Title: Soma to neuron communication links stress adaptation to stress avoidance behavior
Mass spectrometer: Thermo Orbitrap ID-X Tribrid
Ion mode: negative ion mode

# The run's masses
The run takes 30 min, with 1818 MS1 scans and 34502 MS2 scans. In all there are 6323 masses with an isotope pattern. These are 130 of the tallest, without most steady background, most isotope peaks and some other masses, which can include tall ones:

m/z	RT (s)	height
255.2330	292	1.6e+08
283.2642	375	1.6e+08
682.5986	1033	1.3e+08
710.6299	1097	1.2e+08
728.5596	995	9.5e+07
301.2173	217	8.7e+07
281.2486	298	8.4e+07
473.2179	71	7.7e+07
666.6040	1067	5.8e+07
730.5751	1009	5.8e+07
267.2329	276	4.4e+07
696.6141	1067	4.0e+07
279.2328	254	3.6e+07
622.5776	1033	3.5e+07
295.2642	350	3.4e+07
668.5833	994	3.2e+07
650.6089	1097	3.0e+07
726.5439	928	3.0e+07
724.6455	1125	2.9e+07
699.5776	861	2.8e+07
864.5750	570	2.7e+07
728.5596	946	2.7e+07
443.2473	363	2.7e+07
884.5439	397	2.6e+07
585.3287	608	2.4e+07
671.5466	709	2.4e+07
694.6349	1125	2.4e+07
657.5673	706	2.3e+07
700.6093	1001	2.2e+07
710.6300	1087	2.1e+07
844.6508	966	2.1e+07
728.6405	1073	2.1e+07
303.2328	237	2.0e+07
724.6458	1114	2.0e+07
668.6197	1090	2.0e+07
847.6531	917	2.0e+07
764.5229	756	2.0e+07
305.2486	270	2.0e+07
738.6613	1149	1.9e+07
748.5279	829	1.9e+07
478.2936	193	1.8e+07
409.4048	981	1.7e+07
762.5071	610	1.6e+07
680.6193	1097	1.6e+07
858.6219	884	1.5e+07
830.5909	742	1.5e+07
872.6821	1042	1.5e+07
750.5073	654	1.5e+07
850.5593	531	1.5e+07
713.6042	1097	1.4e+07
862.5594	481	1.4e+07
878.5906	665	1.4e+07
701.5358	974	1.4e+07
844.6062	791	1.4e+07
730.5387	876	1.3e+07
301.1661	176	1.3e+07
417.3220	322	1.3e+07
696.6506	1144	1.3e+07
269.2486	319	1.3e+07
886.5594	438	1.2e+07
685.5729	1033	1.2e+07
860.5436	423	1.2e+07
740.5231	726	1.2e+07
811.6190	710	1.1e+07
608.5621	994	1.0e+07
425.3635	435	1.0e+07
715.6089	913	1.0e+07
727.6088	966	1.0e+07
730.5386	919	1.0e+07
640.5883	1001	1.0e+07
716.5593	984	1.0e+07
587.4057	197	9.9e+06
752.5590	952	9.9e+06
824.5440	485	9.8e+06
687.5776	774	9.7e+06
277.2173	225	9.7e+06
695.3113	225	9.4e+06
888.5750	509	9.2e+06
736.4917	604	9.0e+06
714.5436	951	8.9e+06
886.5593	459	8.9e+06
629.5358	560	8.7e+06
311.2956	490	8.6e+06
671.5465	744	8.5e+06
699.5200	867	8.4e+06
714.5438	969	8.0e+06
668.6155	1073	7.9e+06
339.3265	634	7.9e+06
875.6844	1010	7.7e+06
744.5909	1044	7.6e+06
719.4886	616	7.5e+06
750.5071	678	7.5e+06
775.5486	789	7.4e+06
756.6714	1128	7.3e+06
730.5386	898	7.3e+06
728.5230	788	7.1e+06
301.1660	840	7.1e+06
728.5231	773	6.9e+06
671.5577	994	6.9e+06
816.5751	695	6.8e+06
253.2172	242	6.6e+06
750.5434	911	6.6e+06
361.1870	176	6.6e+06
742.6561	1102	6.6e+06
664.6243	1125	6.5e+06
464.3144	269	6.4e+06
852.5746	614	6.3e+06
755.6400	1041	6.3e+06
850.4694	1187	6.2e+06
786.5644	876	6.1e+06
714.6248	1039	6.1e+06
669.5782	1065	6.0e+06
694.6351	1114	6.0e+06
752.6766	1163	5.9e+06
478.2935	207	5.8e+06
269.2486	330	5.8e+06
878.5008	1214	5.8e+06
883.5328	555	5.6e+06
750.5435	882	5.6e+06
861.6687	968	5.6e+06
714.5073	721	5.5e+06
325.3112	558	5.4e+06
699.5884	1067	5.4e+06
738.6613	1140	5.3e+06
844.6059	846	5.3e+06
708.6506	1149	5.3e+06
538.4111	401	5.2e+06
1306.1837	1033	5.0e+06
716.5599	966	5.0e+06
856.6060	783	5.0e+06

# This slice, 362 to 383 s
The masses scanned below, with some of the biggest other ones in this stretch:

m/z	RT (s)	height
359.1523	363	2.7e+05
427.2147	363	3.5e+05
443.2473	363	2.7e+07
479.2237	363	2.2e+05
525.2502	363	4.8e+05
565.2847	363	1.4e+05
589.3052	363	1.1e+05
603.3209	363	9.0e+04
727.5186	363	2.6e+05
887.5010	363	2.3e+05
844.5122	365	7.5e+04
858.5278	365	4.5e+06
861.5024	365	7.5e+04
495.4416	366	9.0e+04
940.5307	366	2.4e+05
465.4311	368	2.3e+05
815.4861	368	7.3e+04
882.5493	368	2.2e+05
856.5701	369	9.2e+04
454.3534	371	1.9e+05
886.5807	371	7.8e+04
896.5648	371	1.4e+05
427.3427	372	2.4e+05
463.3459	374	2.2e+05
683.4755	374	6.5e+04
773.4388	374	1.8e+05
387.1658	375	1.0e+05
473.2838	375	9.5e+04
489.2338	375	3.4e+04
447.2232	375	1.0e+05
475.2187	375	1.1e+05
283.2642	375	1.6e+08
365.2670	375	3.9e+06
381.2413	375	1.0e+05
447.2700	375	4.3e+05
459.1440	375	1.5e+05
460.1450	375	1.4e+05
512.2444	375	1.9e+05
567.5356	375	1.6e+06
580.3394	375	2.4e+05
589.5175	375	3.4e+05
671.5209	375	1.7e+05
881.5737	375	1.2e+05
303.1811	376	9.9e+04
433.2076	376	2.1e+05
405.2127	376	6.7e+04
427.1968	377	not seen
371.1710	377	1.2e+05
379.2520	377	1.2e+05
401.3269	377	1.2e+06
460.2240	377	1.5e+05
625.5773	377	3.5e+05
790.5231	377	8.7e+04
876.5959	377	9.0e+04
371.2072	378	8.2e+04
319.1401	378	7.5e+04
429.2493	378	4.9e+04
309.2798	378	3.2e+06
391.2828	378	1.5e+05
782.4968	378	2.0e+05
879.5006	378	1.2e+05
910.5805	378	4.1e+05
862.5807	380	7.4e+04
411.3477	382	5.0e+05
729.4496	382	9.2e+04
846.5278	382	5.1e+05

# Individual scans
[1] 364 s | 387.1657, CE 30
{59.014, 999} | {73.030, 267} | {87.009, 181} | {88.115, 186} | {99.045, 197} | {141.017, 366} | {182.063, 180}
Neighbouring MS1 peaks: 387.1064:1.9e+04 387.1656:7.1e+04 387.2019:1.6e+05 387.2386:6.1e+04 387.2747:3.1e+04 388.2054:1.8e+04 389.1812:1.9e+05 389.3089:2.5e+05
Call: Tentative composition C18H27O9-. Confidence 0.57. The spectrum may be mixed.
Fragment ions:
99.045 C5H7O2-
87.009 C3H3O3-
73.030 C3H5O2-
59.014 C2H3O2-

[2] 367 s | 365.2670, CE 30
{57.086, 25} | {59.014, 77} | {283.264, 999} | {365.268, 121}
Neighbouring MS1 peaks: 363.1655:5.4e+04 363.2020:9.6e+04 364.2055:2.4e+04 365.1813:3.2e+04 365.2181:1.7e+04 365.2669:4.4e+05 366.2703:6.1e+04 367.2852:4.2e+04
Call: Tentative composition C20H38NaO4-. This ion alone may not settle the call. Confidence 0.76.
Fragment ions:
365.268 precursor
283.264 C18H35O2- loss of C2H3NaO2
59.014 C2H3O2-

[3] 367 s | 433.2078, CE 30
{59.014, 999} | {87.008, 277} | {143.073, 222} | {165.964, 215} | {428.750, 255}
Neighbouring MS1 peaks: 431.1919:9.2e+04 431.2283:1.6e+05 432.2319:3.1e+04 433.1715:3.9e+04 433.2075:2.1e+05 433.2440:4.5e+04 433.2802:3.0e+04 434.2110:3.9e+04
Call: Tentative composition C20H33O10-. Confidence 0.58.
Fragment ions:
87.008 C3H3O3-
59.014 C2H3O2-

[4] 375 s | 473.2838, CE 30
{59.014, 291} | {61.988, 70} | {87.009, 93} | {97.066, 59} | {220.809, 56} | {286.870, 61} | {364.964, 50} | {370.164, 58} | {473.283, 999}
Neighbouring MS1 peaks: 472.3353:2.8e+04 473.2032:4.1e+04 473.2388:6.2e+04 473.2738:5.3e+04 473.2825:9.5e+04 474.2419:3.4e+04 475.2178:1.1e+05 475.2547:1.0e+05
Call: Formula candidates: C27H41N2O3S-, score 0.55. If C27H41N2O3S-: peaks explained: 97.066 C6H9O-, 87.009 C3H3O3-, 59.014 C2H3O2-. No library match. The spectrum may be mixed.

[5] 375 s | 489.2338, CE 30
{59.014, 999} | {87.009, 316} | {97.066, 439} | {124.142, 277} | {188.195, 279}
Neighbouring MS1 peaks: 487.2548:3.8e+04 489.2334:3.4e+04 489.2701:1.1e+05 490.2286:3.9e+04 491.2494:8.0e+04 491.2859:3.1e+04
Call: Tentative composition C23H37O11-. A better scan would help confirm this. Confidence 0.71. The spectrum may be mixed.
Fragment ions:
97.066 C6H9O-
87.009 C3H3O3-
59.014 C2H3O2-

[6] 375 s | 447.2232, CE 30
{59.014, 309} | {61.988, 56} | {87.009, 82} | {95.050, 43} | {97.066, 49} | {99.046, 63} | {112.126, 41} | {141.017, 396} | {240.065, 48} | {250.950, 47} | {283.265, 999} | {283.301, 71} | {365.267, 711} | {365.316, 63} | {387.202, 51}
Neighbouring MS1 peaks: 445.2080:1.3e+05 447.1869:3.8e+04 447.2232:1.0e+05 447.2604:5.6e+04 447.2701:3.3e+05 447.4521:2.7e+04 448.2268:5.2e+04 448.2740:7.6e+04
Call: Tentative composition C21H35O10-. This ion alone may not settle the call. Confidence 0.61. The spectrum may be mixed.
Fragment ions:
387.202 C19H31O8- loss of C2H4O2
99.046 C5H7O2-
97.066 C6H9O-
95.050 C6H7O-
87.009 C3H3O3-
59.014 C2H3O2-

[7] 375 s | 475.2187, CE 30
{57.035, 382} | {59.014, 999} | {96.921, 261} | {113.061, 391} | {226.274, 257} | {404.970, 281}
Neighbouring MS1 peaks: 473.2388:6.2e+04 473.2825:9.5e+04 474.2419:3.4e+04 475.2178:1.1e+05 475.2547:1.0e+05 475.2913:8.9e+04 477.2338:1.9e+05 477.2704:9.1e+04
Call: Tentative composition C22H35O11-. Confidence 0.65. The spectrum may be mixed.
Fragment ions:
113.061 C6H9O2-
59.014 C2H3O2-
57.035 C3H5O-

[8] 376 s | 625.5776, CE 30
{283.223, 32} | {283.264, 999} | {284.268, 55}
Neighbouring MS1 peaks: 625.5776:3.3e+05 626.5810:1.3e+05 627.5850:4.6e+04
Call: Tentative composition C39H77O5-. A better scan would help confirm this. Confidence 0.80.
Fragment ions:
283.264 C18H35O2-

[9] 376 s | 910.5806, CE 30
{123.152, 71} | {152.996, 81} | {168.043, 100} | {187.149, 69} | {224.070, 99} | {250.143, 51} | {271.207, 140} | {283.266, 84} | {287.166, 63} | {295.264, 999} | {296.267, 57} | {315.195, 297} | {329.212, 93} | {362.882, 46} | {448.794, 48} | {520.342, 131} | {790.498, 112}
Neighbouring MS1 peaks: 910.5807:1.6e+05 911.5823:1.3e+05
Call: Ion C49H85NO12P-, likely [M+HCOO]- of C48H84NO10P; structure open. Confidence 0.73. Likely class: Glycerophospholipids.
Candidates for C48H84NO10P [M+HCOO]-, with the chance of each:
CCCCCCCCC=CCCCCCCCCCC(=O)OCC(COP(=O)([O-])OCC[N+](C)(C)C)OC(=O)CCCC=CCC1C=CC(=O)C1C=CC(O)CCCCC, p=0.18
CCCCCCCCC=CCCCCCCCCCC(=O)OC(COC(=O)CCCC=CCC1C=CC(=O)C1C=CC(O)CCCCC)COP(=O)([O-])OCC[N+](C)(C)C, p=0.11
not listed, p=0.71
Fragment ions:
790.498 C41H75O12P-•
520.342 C26H51NO7P-
329.212 C21H29O3-
315.195 C13H32O6P-
295.264 C19H35O2-
287.166 C18H23O3-
271.207 C19H27O-
224.070 C7H15NO5P-
187.149 C14H19-
168.043 C4H11NO4P-
152.996 C3H6O5P-

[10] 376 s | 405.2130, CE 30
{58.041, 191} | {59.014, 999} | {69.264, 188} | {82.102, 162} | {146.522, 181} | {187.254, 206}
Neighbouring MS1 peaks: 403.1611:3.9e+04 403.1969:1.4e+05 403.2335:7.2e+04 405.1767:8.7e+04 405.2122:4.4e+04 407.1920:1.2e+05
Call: Tentative composition C19H33O9-. A better scan would help confirm this. Confidence 0.89. The spectrum may be mixed.
Fragment ions:
59.014 C2H3O2-

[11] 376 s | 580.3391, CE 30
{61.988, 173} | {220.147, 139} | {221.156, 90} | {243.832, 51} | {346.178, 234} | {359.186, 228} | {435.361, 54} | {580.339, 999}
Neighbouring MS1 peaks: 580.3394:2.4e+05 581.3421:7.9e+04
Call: Tentative composition C33H46N3O6-. Confidence 0.81.
Fragment ions:
580.339 precursor
359.186 C21H27O5-
346.178 C18H24N3O4-
221.156 C14H21O2-
220.147 C14H20O2-•

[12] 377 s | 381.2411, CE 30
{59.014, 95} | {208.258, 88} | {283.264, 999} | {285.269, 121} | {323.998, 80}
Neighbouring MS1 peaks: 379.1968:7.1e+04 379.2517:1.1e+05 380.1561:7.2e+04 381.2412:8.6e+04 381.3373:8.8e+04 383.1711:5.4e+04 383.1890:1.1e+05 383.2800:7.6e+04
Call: Tentative composition C18H38O6P-. A better scan would help confirm this. Confidence 0.83. The spectrum may be mixed.
Fragment ions:
283.264 C18H35O2- loss of H3PO4
59.014 C2H3O2-

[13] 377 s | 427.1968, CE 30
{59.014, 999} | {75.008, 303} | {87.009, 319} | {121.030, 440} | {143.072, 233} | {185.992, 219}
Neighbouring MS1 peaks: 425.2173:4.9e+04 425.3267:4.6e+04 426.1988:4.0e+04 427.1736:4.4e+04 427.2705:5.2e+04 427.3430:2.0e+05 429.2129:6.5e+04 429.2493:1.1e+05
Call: Tentative composition C21H31O9-. Confidence 0.65.
Fragment ions:
143.072 C7H11O3-
121.030 C7H5O2-
87.009 C3H3O3-
75.008 C2H3O3-
59.014 C2H3O2-

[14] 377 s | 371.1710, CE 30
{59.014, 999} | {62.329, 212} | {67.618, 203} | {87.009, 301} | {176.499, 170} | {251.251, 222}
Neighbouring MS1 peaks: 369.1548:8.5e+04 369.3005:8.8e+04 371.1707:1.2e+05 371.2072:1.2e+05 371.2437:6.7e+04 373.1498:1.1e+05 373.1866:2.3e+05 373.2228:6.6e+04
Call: Ion formula C18H27O8-; adduct and structure open. Confidence 0.90. The spectrum may be mixed.
Fragment ions:
87.009 C3H3O3-
59.014 C2H3O2-

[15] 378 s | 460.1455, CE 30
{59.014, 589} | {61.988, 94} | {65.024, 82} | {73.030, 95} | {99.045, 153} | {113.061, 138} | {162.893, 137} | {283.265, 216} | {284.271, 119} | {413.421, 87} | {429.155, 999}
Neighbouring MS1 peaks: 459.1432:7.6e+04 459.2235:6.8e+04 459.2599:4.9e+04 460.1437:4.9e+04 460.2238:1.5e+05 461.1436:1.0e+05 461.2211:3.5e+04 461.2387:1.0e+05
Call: No formula scored well. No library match. The spectrum may be mixed.

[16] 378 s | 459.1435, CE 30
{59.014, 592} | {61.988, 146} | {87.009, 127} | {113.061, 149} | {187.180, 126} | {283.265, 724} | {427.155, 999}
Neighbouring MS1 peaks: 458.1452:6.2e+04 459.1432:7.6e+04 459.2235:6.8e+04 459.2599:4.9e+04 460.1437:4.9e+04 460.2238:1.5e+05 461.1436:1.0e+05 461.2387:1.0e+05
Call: No formula scored well. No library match. The spectrum may be mixed.

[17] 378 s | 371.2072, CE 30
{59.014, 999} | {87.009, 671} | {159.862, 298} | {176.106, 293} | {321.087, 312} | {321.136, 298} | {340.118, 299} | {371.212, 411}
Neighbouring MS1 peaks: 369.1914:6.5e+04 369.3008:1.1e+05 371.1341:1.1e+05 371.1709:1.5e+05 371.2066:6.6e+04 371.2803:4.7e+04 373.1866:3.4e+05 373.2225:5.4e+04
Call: Tentative composition C19H31O7-. Confidence 0.65. The spectrum may be mixed.
Fragment ions:
87.009 C3H3O3-
59.014 C2H3O2-

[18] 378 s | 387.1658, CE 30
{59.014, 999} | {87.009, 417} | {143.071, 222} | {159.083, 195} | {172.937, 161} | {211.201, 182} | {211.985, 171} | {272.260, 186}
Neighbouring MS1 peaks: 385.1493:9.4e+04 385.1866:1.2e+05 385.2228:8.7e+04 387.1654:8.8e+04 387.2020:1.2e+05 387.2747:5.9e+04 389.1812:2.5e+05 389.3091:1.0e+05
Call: Ion formula C18H27O9-; adduct and structure open. A better scan would help confirm this. Confidence 0.92. The spectrum may be mixed.
Fragment ions:
143.071 C7H11O3-
87.009 C3H3O3-
59.014 C2H3O2-

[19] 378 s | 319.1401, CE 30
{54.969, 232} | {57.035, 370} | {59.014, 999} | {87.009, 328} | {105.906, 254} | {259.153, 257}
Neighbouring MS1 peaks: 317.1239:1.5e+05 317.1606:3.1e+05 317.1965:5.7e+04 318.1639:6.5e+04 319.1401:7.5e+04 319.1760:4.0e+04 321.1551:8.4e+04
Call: Formula candidates: C14H23O8-, score 0.13. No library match.

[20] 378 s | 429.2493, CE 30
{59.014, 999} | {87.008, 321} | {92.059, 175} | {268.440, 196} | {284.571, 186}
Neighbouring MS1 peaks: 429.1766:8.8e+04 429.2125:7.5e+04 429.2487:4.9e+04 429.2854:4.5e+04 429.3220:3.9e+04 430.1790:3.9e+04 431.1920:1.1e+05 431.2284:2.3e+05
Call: Tentative composition C22H37O8-. Confidence 0.71. The spectrum may be mixed.
Fragment ions:
87.008 C3H3O3-
59.014 C2H3O2-

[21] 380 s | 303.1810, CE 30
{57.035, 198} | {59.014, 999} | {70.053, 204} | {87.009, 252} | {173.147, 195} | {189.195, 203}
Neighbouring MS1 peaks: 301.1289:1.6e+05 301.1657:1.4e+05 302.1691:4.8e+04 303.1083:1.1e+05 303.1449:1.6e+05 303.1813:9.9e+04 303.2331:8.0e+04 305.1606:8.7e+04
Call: Tentative composition C15H27O6-. Confidence 0.81. The spectrum may be mixed.
Fragment ions:
87.009 C3H3O3-
59.014 C2H3O2-
57.035 C3H5O-

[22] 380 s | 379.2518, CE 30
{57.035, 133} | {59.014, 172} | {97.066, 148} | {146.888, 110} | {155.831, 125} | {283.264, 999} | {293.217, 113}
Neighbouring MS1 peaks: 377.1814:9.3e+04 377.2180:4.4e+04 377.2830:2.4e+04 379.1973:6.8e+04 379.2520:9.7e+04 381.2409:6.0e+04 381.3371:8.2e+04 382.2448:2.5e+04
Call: Formula candidates: C19H39O5S-, score 0.43. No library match.

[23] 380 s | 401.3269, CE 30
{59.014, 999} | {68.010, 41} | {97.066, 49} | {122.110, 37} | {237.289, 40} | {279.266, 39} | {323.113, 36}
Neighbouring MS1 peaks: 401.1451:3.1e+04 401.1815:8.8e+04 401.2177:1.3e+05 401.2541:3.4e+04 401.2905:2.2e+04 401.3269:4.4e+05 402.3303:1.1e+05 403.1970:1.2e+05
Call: Ion formula C23H45O5-; adduct and structure open. Confidence 0.92.
Fragment ions:
97.066 C6H9O-
59.014 C2H3O2-

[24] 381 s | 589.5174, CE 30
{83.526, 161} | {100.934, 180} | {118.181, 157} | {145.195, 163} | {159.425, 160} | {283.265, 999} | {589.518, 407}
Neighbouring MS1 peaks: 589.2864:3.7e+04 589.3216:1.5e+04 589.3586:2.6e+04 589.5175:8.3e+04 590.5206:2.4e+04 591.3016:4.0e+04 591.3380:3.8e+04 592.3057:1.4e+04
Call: Tentative composition C36H70NaO4-. This ion alone may not settle the call. Confidence 0.89.
Fragment ions:
589.518 precursor
283.265 C18H35O2-

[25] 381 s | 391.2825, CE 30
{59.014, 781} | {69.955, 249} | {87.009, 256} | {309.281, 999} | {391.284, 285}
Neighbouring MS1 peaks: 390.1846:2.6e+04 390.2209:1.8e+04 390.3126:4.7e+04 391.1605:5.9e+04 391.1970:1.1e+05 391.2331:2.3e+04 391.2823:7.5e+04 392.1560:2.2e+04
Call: Tentative composition C24H39O4-. Confidence 0.75. The spectrum may be mixed.
Fragment ions:
391.284 precursor
309.281 C20H37O2- loss of C4H2O2
87.009 C3H3O3-
59.014 C2H3O2-

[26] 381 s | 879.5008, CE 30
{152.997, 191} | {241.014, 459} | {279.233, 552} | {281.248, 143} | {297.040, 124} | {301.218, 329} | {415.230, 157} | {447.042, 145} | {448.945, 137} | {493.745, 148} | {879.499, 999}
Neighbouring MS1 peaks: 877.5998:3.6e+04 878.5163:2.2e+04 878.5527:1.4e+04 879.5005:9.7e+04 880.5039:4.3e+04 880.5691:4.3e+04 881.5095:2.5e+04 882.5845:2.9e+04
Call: Ion C47H76O13P-, likely [M-H]- of C47H77O13P; structure open. Confidence 0.94.
Fragment ions:
879.499 precursor
301.218 C20H29O2-
297.040 C16H9O6-
281.248 C18H33O2-
279.233 C18H31O2-
152.997 C3H6O5P-

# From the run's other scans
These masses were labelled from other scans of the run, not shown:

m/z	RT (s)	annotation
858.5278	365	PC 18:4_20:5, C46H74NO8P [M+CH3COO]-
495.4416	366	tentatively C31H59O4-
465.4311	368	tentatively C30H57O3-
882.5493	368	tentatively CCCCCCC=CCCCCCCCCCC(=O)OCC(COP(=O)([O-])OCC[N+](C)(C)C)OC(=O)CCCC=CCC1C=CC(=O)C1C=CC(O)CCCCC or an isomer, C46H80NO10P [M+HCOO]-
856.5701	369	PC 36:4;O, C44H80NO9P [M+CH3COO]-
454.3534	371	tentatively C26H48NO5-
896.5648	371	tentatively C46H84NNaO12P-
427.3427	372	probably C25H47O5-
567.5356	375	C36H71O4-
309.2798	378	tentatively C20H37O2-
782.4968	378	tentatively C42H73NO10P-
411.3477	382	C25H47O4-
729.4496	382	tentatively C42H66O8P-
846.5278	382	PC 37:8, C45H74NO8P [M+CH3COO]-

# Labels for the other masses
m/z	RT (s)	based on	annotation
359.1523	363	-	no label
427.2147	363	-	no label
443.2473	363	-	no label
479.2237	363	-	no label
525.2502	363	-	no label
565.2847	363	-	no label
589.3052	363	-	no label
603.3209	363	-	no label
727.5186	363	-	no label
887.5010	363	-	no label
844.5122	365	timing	probably [M+HCOO]- of the molecule that gives 858.5278 (PC 18:4_20:5)
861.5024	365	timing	probably [M+NO3]- of the molecule that gives 858.5278 (PC 18:4_20:5)
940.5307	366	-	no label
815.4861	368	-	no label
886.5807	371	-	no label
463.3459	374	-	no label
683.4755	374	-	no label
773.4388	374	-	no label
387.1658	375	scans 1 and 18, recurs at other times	tentatively C18H27O9- (the spectrum may be mixed) (perhaps background, or a peak's tail)
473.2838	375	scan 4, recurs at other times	no label (perhaps background, or a peak's tail)
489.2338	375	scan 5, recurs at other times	tentatively C23H37O11- (the spectrum may be mixed) (perhaps background, or a peak's tail)
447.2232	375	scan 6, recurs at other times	tentatively C21H35O10- (the spectrum may be mixed) (perhaps background, or a peak's tail)
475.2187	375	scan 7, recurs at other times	tentatively C22H35O11- (the spectrum may be mixed) (perhaps background, or a peak's tail)
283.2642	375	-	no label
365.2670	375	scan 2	tentatively C20H38NaO4-
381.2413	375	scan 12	tentatively C18H38O6P- (the spectrum may be mixed)
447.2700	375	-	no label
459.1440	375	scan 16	no label
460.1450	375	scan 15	no label
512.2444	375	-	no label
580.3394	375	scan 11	tentatively C33H46N3O6-
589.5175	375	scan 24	tentatively C36H70NaO4-
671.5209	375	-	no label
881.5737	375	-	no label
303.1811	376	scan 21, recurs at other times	tentatively C15H27O6- (the spectrum may be mixed) (perhaps background, or a peak's tail)
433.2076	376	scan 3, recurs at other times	tentatively C20H33O10- (perhaps background, or a peak's tail)
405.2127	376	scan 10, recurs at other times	tentatively C19H33O9- (the spectrum may be mixed) (perhaps background, or a peak's tail)
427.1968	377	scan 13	tentatively C21H31O9- (not in the survey scan, so doubtful)
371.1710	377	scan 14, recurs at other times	C18H27O8- (the spectrum may be mixed) (perhaps background, or a peak's tail)
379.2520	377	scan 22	no label
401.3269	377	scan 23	C23H45O5-
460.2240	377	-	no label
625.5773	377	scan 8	tentatively C39H77O5-
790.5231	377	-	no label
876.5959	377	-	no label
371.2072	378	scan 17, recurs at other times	tentatively C19H31O7- (the spectrum may be mixed) (perhaps background, or a peak's tail)
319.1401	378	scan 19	no label
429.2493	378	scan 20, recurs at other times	tentatively C22H37O8- (the spectrum may be mixed) (perhaps background, or a peak's tail)
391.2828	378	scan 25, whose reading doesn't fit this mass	no label
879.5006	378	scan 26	probably C47H77O13P [M-H]-
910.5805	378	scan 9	probably C48H84NO10P [M+HCOO]-
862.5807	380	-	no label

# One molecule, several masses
- At 365 s, 3 masses probably come from one molecule, PC 18:4_20:5 (C46H74NO8P): 858.5278 [M+CH3COO]-, 844.5122 [M+HCOO]- and 861.5024 [M+NO3]-.